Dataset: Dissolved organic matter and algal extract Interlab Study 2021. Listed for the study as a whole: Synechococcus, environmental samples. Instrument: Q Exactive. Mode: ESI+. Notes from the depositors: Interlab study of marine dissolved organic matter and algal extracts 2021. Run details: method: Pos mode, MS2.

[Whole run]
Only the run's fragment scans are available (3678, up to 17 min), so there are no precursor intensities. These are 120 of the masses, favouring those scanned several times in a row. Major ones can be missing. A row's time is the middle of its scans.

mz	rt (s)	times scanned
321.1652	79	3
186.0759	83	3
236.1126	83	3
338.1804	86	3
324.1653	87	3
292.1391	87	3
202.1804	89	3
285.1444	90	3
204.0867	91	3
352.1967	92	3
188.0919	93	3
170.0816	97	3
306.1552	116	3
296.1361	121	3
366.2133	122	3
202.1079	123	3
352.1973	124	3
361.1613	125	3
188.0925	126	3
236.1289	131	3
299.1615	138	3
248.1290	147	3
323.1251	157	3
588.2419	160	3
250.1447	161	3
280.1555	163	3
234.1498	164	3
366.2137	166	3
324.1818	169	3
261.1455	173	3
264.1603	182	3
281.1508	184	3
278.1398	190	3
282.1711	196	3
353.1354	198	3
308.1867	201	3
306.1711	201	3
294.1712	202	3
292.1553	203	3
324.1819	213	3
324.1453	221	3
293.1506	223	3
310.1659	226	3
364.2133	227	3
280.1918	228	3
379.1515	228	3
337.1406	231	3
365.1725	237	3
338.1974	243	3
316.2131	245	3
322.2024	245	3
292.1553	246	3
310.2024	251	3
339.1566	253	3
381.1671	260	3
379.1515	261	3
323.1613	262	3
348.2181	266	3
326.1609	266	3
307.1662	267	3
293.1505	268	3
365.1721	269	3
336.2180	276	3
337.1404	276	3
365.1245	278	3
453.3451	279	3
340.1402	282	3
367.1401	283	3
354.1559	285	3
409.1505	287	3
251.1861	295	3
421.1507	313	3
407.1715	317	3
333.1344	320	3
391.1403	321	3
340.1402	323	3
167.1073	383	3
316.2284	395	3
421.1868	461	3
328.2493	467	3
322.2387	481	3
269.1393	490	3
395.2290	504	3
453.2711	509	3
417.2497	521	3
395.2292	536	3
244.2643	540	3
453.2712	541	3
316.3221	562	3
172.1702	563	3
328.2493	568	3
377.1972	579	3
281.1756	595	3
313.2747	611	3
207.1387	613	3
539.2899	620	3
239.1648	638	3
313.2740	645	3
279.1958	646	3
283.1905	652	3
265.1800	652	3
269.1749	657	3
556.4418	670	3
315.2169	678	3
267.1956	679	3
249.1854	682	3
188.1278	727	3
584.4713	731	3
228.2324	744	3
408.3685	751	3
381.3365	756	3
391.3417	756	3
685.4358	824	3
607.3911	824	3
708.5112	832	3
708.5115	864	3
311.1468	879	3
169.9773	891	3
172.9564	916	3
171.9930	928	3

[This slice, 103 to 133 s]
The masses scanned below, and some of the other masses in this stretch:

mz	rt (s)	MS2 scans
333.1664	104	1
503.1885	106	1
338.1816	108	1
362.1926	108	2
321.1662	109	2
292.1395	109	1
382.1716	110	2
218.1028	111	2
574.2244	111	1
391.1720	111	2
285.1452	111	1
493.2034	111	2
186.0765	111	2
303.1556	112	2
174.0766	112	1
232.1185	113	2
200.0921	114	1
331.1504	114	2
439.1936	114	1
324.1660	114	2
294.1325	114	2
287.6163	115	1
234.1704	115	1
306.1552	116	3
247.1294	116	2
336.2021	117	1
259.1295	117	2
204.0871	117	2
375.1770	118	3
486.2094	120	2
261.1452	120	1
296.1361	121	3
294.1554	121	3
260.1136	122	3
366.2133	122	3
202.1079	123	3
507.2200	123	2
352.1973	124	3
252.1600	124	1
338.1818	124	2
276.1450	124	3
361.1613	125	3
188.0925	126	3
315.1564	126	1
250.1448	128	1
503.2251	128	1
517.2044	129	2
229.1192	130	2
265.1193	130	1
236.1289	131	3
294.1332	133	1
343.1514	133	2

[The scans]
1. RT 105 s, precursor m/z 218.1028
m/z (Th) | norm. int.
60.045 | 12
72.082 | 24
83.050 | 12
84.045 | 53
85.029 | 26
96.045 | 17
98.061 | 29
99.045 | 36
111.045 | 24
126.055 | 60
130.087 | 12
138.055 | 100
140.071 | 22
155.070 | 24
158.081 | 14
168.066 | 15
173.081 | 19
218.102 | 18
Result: The ion is C9H16NO5+.
Peak formulas, by exact mass:
60.045: C2H6NO+
72.082: C4H10N+
83.050: C5H7O+
84.045: C4H6NO+
85.029: C4H5O2+
96.045: C5H6NO+
98.061: C5H8NO+
99.045: C5H7O2+
111.045: C6H7O2+
126.055: C6H8NO2+
130.087: C6H12NO2+
138.055: C7H8NO2+
140.071: C7H10NO2+
155.070: C8H11O3+
158.081: C7H12NO3+
168.066: C8H10NO3+
173.081: C8H13O4+
218.102: C9H16NO5+ precursor

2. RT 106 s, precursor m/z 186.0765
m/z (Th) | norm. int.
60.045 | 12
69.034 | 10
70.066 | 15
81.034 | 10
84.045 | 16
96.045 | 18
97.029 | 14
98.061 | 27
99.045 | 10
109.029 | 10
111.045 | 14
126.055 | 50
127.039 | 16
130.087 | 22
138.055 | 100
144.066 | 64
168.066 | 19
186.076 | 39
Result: The ion is C8H12NO4+.
Peak formulas, by exact mass:
60.045: C2H6NO+
69.034: C4H5O+
70.066: C4H8N+
81.034: C5H5O+
84.045: C4H6NO+
96.045: C5H6NO+
97.029: C5H5O2+
98.061: C5H8NO+
99.045: C5H7O2+
109.029: C6H5O2+
111.045: C6H7O2+
126.055: C6H8NO2+
127.039: C6H7O3+
130.087: C6H12NO2+
138.055: C7H8NO2+
144.066: C6H10NO3+
168.066: C8H10NO3+
186.076: C8H12NO4+ precursor

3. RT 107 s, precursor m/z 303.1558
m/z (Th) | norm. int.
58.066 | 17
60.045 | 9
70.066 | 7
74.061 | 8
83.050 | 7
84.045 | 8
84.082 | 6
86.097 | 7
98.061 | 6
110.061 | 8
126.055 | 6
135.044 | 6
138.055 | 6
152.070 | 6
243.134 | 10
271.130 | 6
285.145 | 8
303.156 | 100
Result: Ion formula probably C13H23N2O6+.
Peak formulas, by exact mass:
58.066: C3H8N+
60.045: C2H6NO+
70.066: C4H8N+
74.061: C3H8NO+
83.050: C5H7O+
84.045: C4H6NO+
84.082: C5H10N+
86.097: C5H12N+
98.061: C5H8NO+
110.061: C6H8NO+
126.055: C6H8NO2+
135.044: C8H7O2+
138.055: C7H8NO2+
152.070: C8H10NO2+
243.134: C11H19N2O4+
271.130: C12H19N2O5+
285.145: C13H21N2O5+
303.156: C13H23N2O6+ precursor

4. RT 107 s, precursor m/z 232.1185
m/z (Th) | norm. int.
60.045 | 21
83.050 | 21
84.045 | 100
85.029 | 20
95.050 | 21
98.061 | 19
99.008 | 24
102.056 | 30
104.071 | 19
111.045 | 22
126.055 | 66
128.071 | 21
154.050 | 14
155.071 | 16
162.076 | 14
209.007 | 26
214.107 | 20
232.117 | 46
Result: The ion is C10H18NO5+.
Peak formulas, by exact mass:
60.045: C2H6NO+
83.050: C5H7O+
84.045: C4H6NO+
85.029: C4H5O2+
95.050: C6H7O+
98.061: C5H8NO+
99.008: C4H3O3+
102.056: C4H8NO2+
104.071: C4H10NO2+
111.045: C6H7O2+
126.055: C6H8NO2+
128.071: C6H10NO2+
154.050: C7H8NO3+
155.071: C8H11O3+
162.076: C6H12NO4+
214.107: C10H16NO4+
232.117: C10H18NO5+ precursor

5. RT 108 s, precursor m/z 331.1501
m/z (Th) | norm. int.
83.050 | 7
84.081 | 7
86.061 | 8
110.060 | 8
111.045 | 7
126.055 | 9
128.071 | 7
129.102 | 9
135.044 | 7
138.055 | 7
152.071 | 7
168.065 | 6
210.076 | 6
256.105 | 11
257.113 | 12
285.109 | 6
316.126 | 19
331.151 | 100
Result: Ion C14H23N2O7+, likely [M+H]+ of C14H22N2O7; structure open.
Peak formulas, by exact mass:
83.050: C5H7O+
84.081: C5H10N+
86.061: C4H8NO+
110.060: C6H8NO+
111.045: C6H7O2+
126.055: C6H8NO2+
128.071: C6H10NO2+
129.102: C6H13N2O+
135.044: C8H7O2+
138.055: C7H8NO2+
152.071: C8H10NO2+
168.065: C8H10NO3+
210.076: C10H12NO4+
256.105: C11H16N2O5+•
257.113: C11H17N2O5+
285.109: C12H17N2O6+
316.126: C13H20N2O7+•
331.151: C14H23N2O7+ precursor

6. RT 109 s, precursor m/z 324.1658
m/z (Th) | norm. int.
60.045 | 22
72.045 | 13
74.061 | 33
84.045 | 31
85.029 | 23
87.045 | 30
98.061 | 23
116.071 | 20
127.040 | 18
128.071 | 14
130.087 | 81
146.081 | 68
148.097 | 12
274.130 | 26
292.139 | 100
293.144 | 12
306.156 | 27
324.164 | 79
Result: The ion is C13H26NO8+.
Peak formulas, by exact mass:
60.045: C2H6NO+
72.045: C3H6NO+
74.061: C3H8NO+
84.045: C4H6NO+
85.029: C4H5O2+
87.045: C4H7O2+
98.061: C5H8NO+
116.071: C5H10NO2+
127.040: C6H7O3+
128.071: C6H10NO2+
130.087: C6H12NO2+
146.081: C6H12NO3+
148.097: C6H14NO3+
274.130: C12H20NO6+
292.139: C12H22NO7+
306.156: C13H24NO7+
324.164: C13H26NO8+ precursor

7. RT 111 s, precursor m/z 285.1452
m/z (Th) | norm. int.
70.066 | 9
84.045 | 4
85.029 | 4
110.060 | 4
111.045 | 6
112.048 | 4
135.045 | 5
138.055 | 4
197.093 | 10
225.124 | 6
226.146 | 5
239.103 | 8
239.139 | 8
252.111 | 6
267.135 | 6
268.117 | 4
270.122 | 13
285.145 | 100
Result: Ion C13H21N2O5+, likely [M+H]+ of C13H20N2O5; structure open.
Peak formulas, by exact mass:
70.066: C4H8N+
84.045: C4H6NO+
85.029: C4H5O2+
110.060: C6H8NO+
111.045: C6H7O2+
135.045: C8H7O2+
138.055: C7H8NO2+
197.093: C9H13N2O3+
225.124: C11H17N2O3+
226.146: C12H20NO3+
239.103: C11H15N2O4+
239.139: C12H19N2O3+
252.111: C12H16N2O4+•
267.135: C13H19N2O4+
270.122: C12H18N2O5+•
285.145: C13H21N2O5+ precursor

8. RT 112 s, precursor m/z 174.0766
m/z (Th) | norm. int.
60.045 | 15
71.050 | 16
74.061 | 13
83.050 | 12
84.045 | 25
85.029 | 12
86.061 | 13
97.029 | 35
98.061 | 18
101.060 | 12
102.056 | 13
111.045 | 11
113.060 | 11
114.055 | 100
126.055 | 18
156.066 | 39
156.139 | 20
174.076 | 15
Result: The ion is C7H12NO4+.
Peak formulas, by exact mass:
60.045: C2H6NO+
71.050: C4H7O+
74.061: C3H8NO+
83.050: C5H7O+
84.045: C4H6NO+
85.029: C4H5O2+
86.061: C4H8NO+
97.029: C5H5O2+
98.061: C5H8NO+
101.060: C5H9O2+
102.056: C4H8NO2+
111.045: C6H7O2+
113.060: C6H9O2+
114.055: C5H8NO2+
126.055: C6H8NO2+
156.066: C7H10NO3+
174.076: C7H12NO4+ precursor

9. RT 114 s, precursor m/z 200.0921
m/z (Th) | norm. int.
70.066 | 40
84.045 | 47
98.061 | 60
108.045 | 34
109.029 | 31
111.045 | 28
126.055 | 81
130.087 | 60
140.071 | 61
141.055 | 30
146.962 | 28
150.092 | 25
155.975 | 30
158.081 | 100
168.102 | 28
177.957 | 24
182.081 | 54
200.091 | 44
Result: The ion is C9H14NO4+.
Peak formulas, by exact mass:
70.066: C4H8N+
84.045: C4H6NO+
98.061: C5H8NO+
108.045: C6H6NO+
109.029: C6H5O2+
111.045: C6H7O2+
126.055: C6H8NO2+
130.087: C6H12NO2+
140.071: C7H10NO2+
141.055: C7H9O3+
158.081: C7H12NO3+
182.081: C9H12NO3+
200.091: C9H14NO4+ precursor

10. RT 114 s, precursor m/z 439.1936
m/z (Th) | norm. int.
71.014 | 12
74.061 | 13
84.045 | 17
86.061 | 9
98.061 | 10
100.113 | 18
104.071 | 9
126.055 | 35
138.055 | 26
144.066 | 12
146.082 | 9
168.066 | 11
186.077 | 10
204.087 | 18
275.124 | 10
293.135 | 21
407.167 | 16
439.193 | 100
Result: Ion formula probably C17H31N2O11+.
Peak formulas, by exact mass:
71.014: C3H3O2+
74.061: C3H8NO+
84.045: C4H6NO+
86.061: C4H8NO+
98.061: C5H8NO+
100.113: C6H14N+
104.071: C4H10NO2+
126.055: C6H8NO2+
138.055: C7H8NO2+
144.066: C6H10NO3+
146.082: C6H12NO3+
168.066: C8H10NO3+
186.077: C8H12NO4+
204.087: C8H14NO5+
275.124: C11H19N2O6+
293.135: C11H21N2O7+
407.167: C16H27N2O10+
439.193: C17H31N2O11+ precursor
Possible structures for C17H30N2O11 [M+H]+ (probability):
COCC1OC(OC2C(CO)OC(O)C(NC(C)=O)C2O)C(NC(C)=O)C(O)C1O (0.18)
COC1OC(CO)C(OC2OC(CO)C(O)C(O)C2NC(C)=O)C(O)C1NC(C)=O (0.13)
COC1C(CO)OC(OC2C(CO)OC(O)C(NC(C)=O)C2O)C(NC(C)=O)C1O (0.12)
COCC1OC(O)C(NC(C)=O)C(O)C1OC1OC(CO)C(O)C(O)C1NC(C)=O (0.06)
alpha-GalNpAc-(1->3)-GalpNAc-OMe, COC1OC(CO)C(O)C(OC2OC(CO)C(O)C(O)C2NC(C)=O)C1NC(C)=O (0.06)
other (0.45)

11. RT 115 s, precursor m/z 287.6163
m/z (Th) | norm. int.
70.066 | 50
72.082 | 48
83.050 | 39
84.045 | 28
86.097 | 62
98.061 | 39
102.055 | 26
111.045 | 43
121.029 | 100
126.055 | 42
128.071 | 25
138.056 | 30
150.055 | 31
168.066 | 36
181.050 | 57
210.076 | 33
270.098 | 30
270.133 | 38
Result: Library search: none. No confident formula. Low-mass fragments fit 86.097 C5H12N+, 84.045 C4H6NO+, 83.050 C5H7O+, 72.082 C4H10N+, 70.066 C4H8N+. Commonly read as 86.097 (leucine or isoleucine immonium), 84.045 (glutamate or glutamine fragment), 70.066 (proline immonium), though other structures fit.

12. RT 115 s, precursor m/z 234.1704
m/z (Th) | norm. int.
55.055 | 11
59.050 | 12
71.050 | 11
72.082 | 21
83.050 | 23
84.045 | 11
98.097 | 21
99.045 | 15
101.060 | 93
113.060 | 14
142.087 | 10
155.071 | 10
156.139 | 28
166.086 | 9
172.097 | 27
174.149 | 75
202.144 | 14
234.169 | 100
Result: The ion is C11H24NO4+.
Peak formulas, by exact mass:
55.055: C4H7+
59.050: C3H7O+
71.050: C4H7O+
72.082: C4H10N+
83.050: C5H7O+
84.045: C4H6NO+
98.097: C6H12N+
99.045: C5H7O2+
101.060: C5H9O2+
113.060: C6H9O2+
156.139: C9H18NO+
172.097: C8H14NO3+
174.149: C9H20NO2+
202.144: C10H20NO3+
234.169: C11H24NO4+ precursor

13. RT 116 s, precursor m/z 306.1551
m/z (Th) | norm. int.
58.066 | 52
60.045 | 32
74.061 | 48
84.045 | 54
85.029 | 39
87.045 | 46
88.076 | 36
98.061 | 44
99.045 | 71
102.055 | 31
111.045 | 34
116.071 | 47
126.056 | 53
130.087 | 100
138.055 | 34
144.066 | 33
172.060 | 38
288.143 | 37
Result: The ion is C13H24NO7+.
Peak formulas, by exact mass:
58.066: C3H8N+
60.045: C2H6NO+
74.061: C3H8NO+
84.045: C4H6NO+
85.029: C4H5O2+
87.045: C4H7O2+
88.076: C4H10NO+
98.061: C5H8NO+
99.045: C5H7O2+
102.055: C4H8NO2+
111.045: C6H7O2+
116.071: C5H10NO2+
126.056: C6H8NO2+
130.087: C6H12NO2+
138.055: C7H8NO2+
144.066: C6H10NO3+
172.060: C7H10NO4+

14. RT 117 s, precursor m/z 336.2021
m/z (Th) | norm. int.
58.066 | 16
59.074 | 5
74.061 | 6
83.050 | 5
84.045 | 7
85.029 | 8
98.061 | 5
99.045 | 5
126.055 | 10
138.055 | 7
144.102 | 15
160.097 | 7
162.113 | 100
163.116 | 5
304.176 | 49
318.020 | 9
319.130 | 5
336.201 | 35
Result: Ion C15H30NO7+, likely [M+H]+ of C15H29NO7; structure open.
Peak formulas, by exact mass:
58.066: C3H8N+
74.061: C3H8NO+
83.050: C5H7O+
84.045: C4H6NO+
85.029: C4H5O2+
98.061: C5H8NO+
99.045: C5H7O2+
126.055: C6H8NO2+
138.055: C7H8NO2+
144.102: C7H14NO2+
160.097: C7H14NO3+
162.113: C7H16NO3+
304.176: C14H26NO6+
336.201: C15H30NO7+ precursor

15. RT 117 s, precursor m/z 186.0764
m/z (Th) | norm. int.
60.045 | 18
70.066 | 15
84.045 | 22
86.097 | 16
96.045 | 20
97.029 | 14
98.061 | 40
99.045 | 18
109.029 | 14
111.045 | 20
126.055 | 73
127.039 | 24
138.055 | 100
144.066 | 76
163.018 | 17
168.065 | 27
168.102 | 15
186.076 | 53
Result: The ion is C8H12NO4+.
Peak formulas, by exact mass:
60.045: C2H6NO+
70.066: C4H8N+
84.045: C4H6NO+
86.097: C5H12N+
96.045: C5H6NO+
97.029: C5H5O2+
98.061: C5H8NO+
99.045: C5H7O2+
109.029: C6H5O2+
111.045: C6H7O2+
126.055: C6H8NO2+
127.039: C6H7O3+
138.055: C7H8NO2+
144.066: C6H10NO3+
168.065: C8H10NO3+
186.076: C8H12NO4+ precursor

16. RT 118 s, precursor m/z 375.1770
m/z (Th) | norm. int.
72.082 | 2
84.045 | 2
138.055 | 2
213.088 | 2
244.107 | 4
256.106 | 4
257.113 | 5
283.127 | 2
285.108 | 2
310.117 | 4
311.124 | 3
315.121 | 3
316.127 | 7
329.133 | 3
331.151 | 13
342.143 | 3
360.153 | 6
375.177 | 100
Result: Ion C16H27N2O8+, likely [M+H]+ of C16H26N2O8; structure open.
Peak formulas, by exact mass:
72.082: C4H10N+
84.045: C4H6NO+
138.055: C7H8NO2+
213.088: C9H13N2O4+
244.107: C10H16N2O5+•
256.106: C8H18NO8+
257.113: C11H17N2O5+
285.108: C12H17N2O6+
310.117: C14H18N2O6+•
311.124: C14H19N2O6+
315.121: C13H19N2O7+
316.127: C13H20N2O7+•
331.151: C14H23N2O7+
342.143: C15H22N2O7+•
360.153: C15H24N2O8+•
375.177: C16H27N2O8+ precursor

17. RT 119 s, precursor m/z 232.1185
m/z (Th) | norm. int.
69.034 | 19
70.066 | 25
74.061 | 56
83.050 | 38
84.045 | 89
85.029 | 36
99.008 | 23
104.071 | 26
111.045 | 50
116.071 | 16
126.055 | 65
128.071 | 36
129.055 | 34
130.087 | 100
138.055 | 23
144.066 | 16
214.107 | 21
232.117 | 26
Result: The ion is C10H18NO5+.
Peak formulas, by exact mass:
69.034: C4H5O+
70.066: C4H8N+
74.061: C3H8NO+
83.050: C5H7O+
84.045: C4H6NO+
85.029: C4H5O2+
99.008: C4H3O3+
104.071: C4H10NO2+
111.045: C6H7O2+
116.071: C5H10NO2+
126.055: C6H8NO2+
128.071: C6H10NO2+
129.055: C6H9O3+
130.087: C6H12NO2+
138.055: C7H8NO2+
144.066: C6H10NO3+
214.107: C10H16NO4+
232.117: C10H18NO5+ precursor

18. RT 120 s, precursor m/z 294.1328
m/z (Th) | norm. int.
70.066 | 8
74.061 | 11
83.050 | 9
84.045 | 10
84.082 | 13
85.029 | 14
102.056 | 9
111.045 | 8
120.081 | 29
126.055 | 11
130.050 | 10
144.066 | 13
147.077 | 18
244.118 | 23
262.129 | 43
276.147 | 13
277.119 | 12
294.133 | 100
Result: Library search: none. No confident formula. Low-mass fragments fit 147.077 C5H11N2O3+, 144.066 C6H10NO3+, 130.050 C5H8NO3+, 120.081 C8H10N+, 102.056 C4H8NO2+, 85.029 C4H5O2+, 84.082 C5H10N+, 84.045 C4H6NO+, 83.050 C5H7O+, 74.061 C3H8NO+, 70.066 C4H8N+. Commonly read as 120.081 (phenylalanine immonium), 84.082 (lysine or pipecolate immonium), 84.045 (glutamate or glutamine fragment), though other structures fit.

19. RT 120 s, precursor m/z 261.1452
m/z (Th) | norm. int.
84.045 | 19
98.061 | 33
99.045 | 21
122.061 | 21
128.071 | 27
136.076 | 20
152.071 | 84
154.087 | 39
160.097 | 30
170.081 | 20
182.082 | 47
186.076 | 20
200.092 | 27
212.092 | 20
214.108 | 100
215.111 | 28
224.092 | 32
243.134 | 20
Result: Ion formula probably C11H21N2O5+.
Peak formulas, by exact mass:
84.045: C4H6NO+
98.061: C5H8NO+
99.045: C5H7O2+
122.061: C7H8NO+
128.071: C6H10NO2+
136.076: C8H10NO+
152.071: C8H10NO2+
154.087: C8H12NO2+
160.097: C7H14NO3+
170.081: C8H12NO3+
182.082: C9H12NO3+
186.076: C8H12NO4+
200.092: C9H14NO4+
212.092: C10H14NO4+
214.108: C10H16NO4+
243.134: C11H19N2O4+

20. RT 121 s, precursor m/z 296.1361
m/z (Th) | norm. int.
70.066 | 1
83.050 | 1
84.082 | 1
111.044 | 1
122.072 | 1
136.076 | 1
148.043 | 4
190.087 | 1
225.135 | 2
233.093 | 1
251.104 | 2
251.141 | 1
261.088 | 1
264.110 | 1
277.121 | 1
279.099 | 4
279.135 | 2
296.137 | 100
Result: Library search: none. No confident formula. Neutral losses: CH4O to 264.110. Low-mass fragments fit 84.082 C5H10N+, 83.050 C5H7O+, 70.066 C4H8N+. Commonly read as 84.082 (lysine or pipecolate immonium), 70.066 (proline immonium), though other structures fit.

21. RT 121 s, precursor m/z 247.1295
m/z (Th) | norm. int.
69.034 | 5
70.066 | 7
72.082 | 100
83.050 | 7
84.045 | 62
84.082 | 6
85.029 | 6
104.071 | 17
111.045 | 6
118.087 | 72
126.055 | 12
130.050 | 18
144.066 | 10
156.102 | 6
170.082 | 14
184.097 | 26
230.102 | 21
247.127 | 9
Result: Tentatively gamma-glutamylvaline, CC(C)C(NC(=O)CCC(N)C(=O)O)C(=O)O (C10H18N2O5, [M+H]+). Class: Carboxylic acids and derivatives.
Peak formulas, by exact mass:
69.034: C4H5O+
70.066: C4H8N+
72.082: C4H10N+
83.050: C5H7O+
84.045: C4H6NO+
84.082: C5H10N+
85.029: C4H5O2+
104.071: C4H10NO2+
111.045: C6H7O2+
118.087: C5H12NO2+
126.055: C6H8NO2+
130.050: C5H8NO3+
144.066: C6H10NO3+
156.102: C8H14NO2+
170.082: C8H12NO3+
184.097: C9H14NO3+
230.102: C10H16NO5+
Possible structures for C10H18N2O5 [M+H]+ (probability):
gamma-glutamylvaline, CC(C)C(NC(=O)CCC(N)C(=O)O)C(=O)O (0.67)
2-amino-5-[[(1S)-1-carboxybutyl]amino]-5-oxopentanoic acid, CCCC(NC(=O)CCC(N)C(=O)O)C(=O)O (0.04)
other (0.29)

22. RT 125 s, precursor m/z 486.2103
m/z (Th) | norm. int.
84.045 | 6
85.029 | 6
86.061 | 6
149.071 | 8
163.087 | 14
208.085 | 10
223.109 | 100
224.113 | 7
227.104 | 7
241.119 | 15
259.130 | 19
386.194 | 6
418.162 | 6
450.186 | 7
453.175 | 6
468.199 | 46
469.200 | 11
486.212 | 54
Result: Ion formula probably C21H32N3O10+.
Peak formulas, by exact mass:
84.045: C4H6NO+
85.029: C4H5O2+
86.061: C4H8NO+
149.071: C8H9N2O+
163.087: C9H11N2O+
223.109: C11H15N2O3+
227.104: C10H15N2O4+
241.119: C11H17N2O4+
259.130: C11H19N2O5+
386.194: C17H28N3O7+
418.162: C20H24N3O7+
450.186: C21H28N3O8+
468.199: C21H30N3O9+
486.212: C21H32N3O10+ precursor

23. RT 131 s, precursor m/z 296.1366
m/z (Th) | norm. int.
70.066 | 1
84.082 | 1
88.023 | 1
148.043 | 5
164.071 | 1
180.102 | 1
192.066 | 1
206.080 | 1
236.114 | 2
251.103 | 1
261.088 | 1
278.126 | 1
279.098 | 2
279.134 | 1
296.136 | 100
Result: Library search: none. No confident formula. Neutral losses: H2O to 278.126. Low-mass fragments fit 84.082 C5H10N+, 70.066 C4H8N+.

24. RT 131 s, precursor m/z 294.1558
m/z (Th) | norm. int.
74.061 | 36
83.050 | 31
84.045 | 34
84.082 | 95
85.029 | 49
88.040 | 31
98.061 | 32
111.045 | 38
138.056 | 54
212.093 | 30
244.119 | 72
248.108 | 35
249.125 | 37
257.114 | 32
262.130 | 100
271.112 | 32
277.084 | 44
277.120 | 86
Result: Ion C12H24NO7+, likely [M+H]+ of C12H23NO7; structure open.
Peak formulas, by exact mass:
74.061: C3H8NO+
83.050: C5H7O+
84.045: C4H6NO+
84.082: C5H10N+
85.029: C4H5O2+
88.040: C3H6NO2+
98.061: C5H8NO+
111.045: C6H7O2+
138.056: C7H8NO2+
212.093: C10H14NO4+
244.119: C11H18NO5+
262.130: C11H20NO6+

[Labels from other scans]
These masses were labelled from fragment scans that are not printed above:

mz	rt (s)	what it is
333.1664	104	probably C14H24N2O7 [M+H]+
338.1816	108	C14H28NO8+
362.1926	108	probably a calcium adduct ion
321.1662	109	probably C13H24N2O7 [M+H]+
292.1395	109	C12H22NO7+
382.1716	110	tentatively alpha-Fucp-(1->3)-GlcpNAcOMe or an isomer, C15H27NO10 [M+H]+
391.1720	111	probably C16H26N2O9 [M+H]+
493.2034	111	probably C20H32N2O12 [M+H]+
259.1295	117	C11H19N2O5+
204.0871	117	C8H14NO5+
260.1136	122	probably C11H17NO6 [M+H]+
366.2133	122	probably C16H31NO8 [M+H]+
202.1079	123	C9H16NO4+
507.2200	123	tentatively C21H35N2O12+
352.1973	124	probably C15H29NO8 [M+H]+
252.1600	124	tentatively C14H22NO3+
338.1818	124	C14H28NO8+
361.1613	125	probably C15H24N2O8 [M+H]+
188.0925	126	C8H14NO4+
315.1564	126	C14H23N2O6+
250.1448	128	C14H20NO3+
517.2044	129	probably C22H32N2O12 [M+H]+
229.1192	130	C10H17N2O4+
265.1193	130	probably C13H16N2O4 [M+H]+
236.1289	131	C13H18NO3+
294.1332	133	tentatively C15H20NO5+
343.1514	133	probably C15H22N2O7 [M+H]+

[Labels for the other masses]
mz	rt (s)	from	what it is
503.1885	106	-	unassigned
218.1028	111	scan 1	C9H16NO5+
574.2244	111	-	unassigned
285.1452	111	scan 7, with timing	probably [M+H-2H2O]+ of the molecule that gives 321.1662 (C13H24N2O7)
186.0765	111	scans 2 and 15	C8H12NO4+
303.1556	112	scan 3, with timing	probably [M+H-H2O]+ of the molecule that gives 321.1662 (C13H24N2O7)
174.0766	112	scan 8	C7H12NO4+
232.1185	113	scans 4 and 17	C10H18NO5+
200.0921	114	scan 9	C9H14NO4+
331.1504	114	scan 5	probably C14H22N2O7 [M+H]+
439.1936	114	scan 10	tentatively C17H31N2O11+
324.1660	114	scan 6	C13H26NO8+
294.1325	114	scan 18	unassigned
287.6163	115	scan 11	unassigned
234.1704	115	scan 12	C11H24NO4+
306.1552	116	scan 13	C13H24NO7+
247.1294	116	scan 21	tentatively gamma-glutamylvaline, C10H18N2O5 [M+H]+
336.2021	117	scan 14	probably C15H29NO7 [M+H]+
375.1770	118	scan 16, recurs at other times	probably C16H26N2O8 [M+H]+ (perhaps background, or a peak's tail)
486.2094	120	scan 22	tentatively C21H32N3O10+
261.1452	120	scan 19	tentatively C11H21N2O5+
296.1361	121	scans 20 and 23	unassigned
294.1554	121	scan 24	probably C12H23NO7 [M+H]+
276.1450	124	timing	probably [M+H-H2O]+ of the molecule that gives 294.1554 (C12H23NO7)
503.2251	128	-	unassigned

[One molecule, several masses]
- At 109 s, 3 masses probably come from one molecule, C13H24N2O7: 321.1662 [M+H]+, 303.1556 [M+H-H2O]+ and 285.1452 [M+H-2H2O]+.
- At 121 s, 2 masses probably come from one molecule, C12H23NO7: 294.1554 [M+H]+ and 276.1450 [M+H-H2O]+.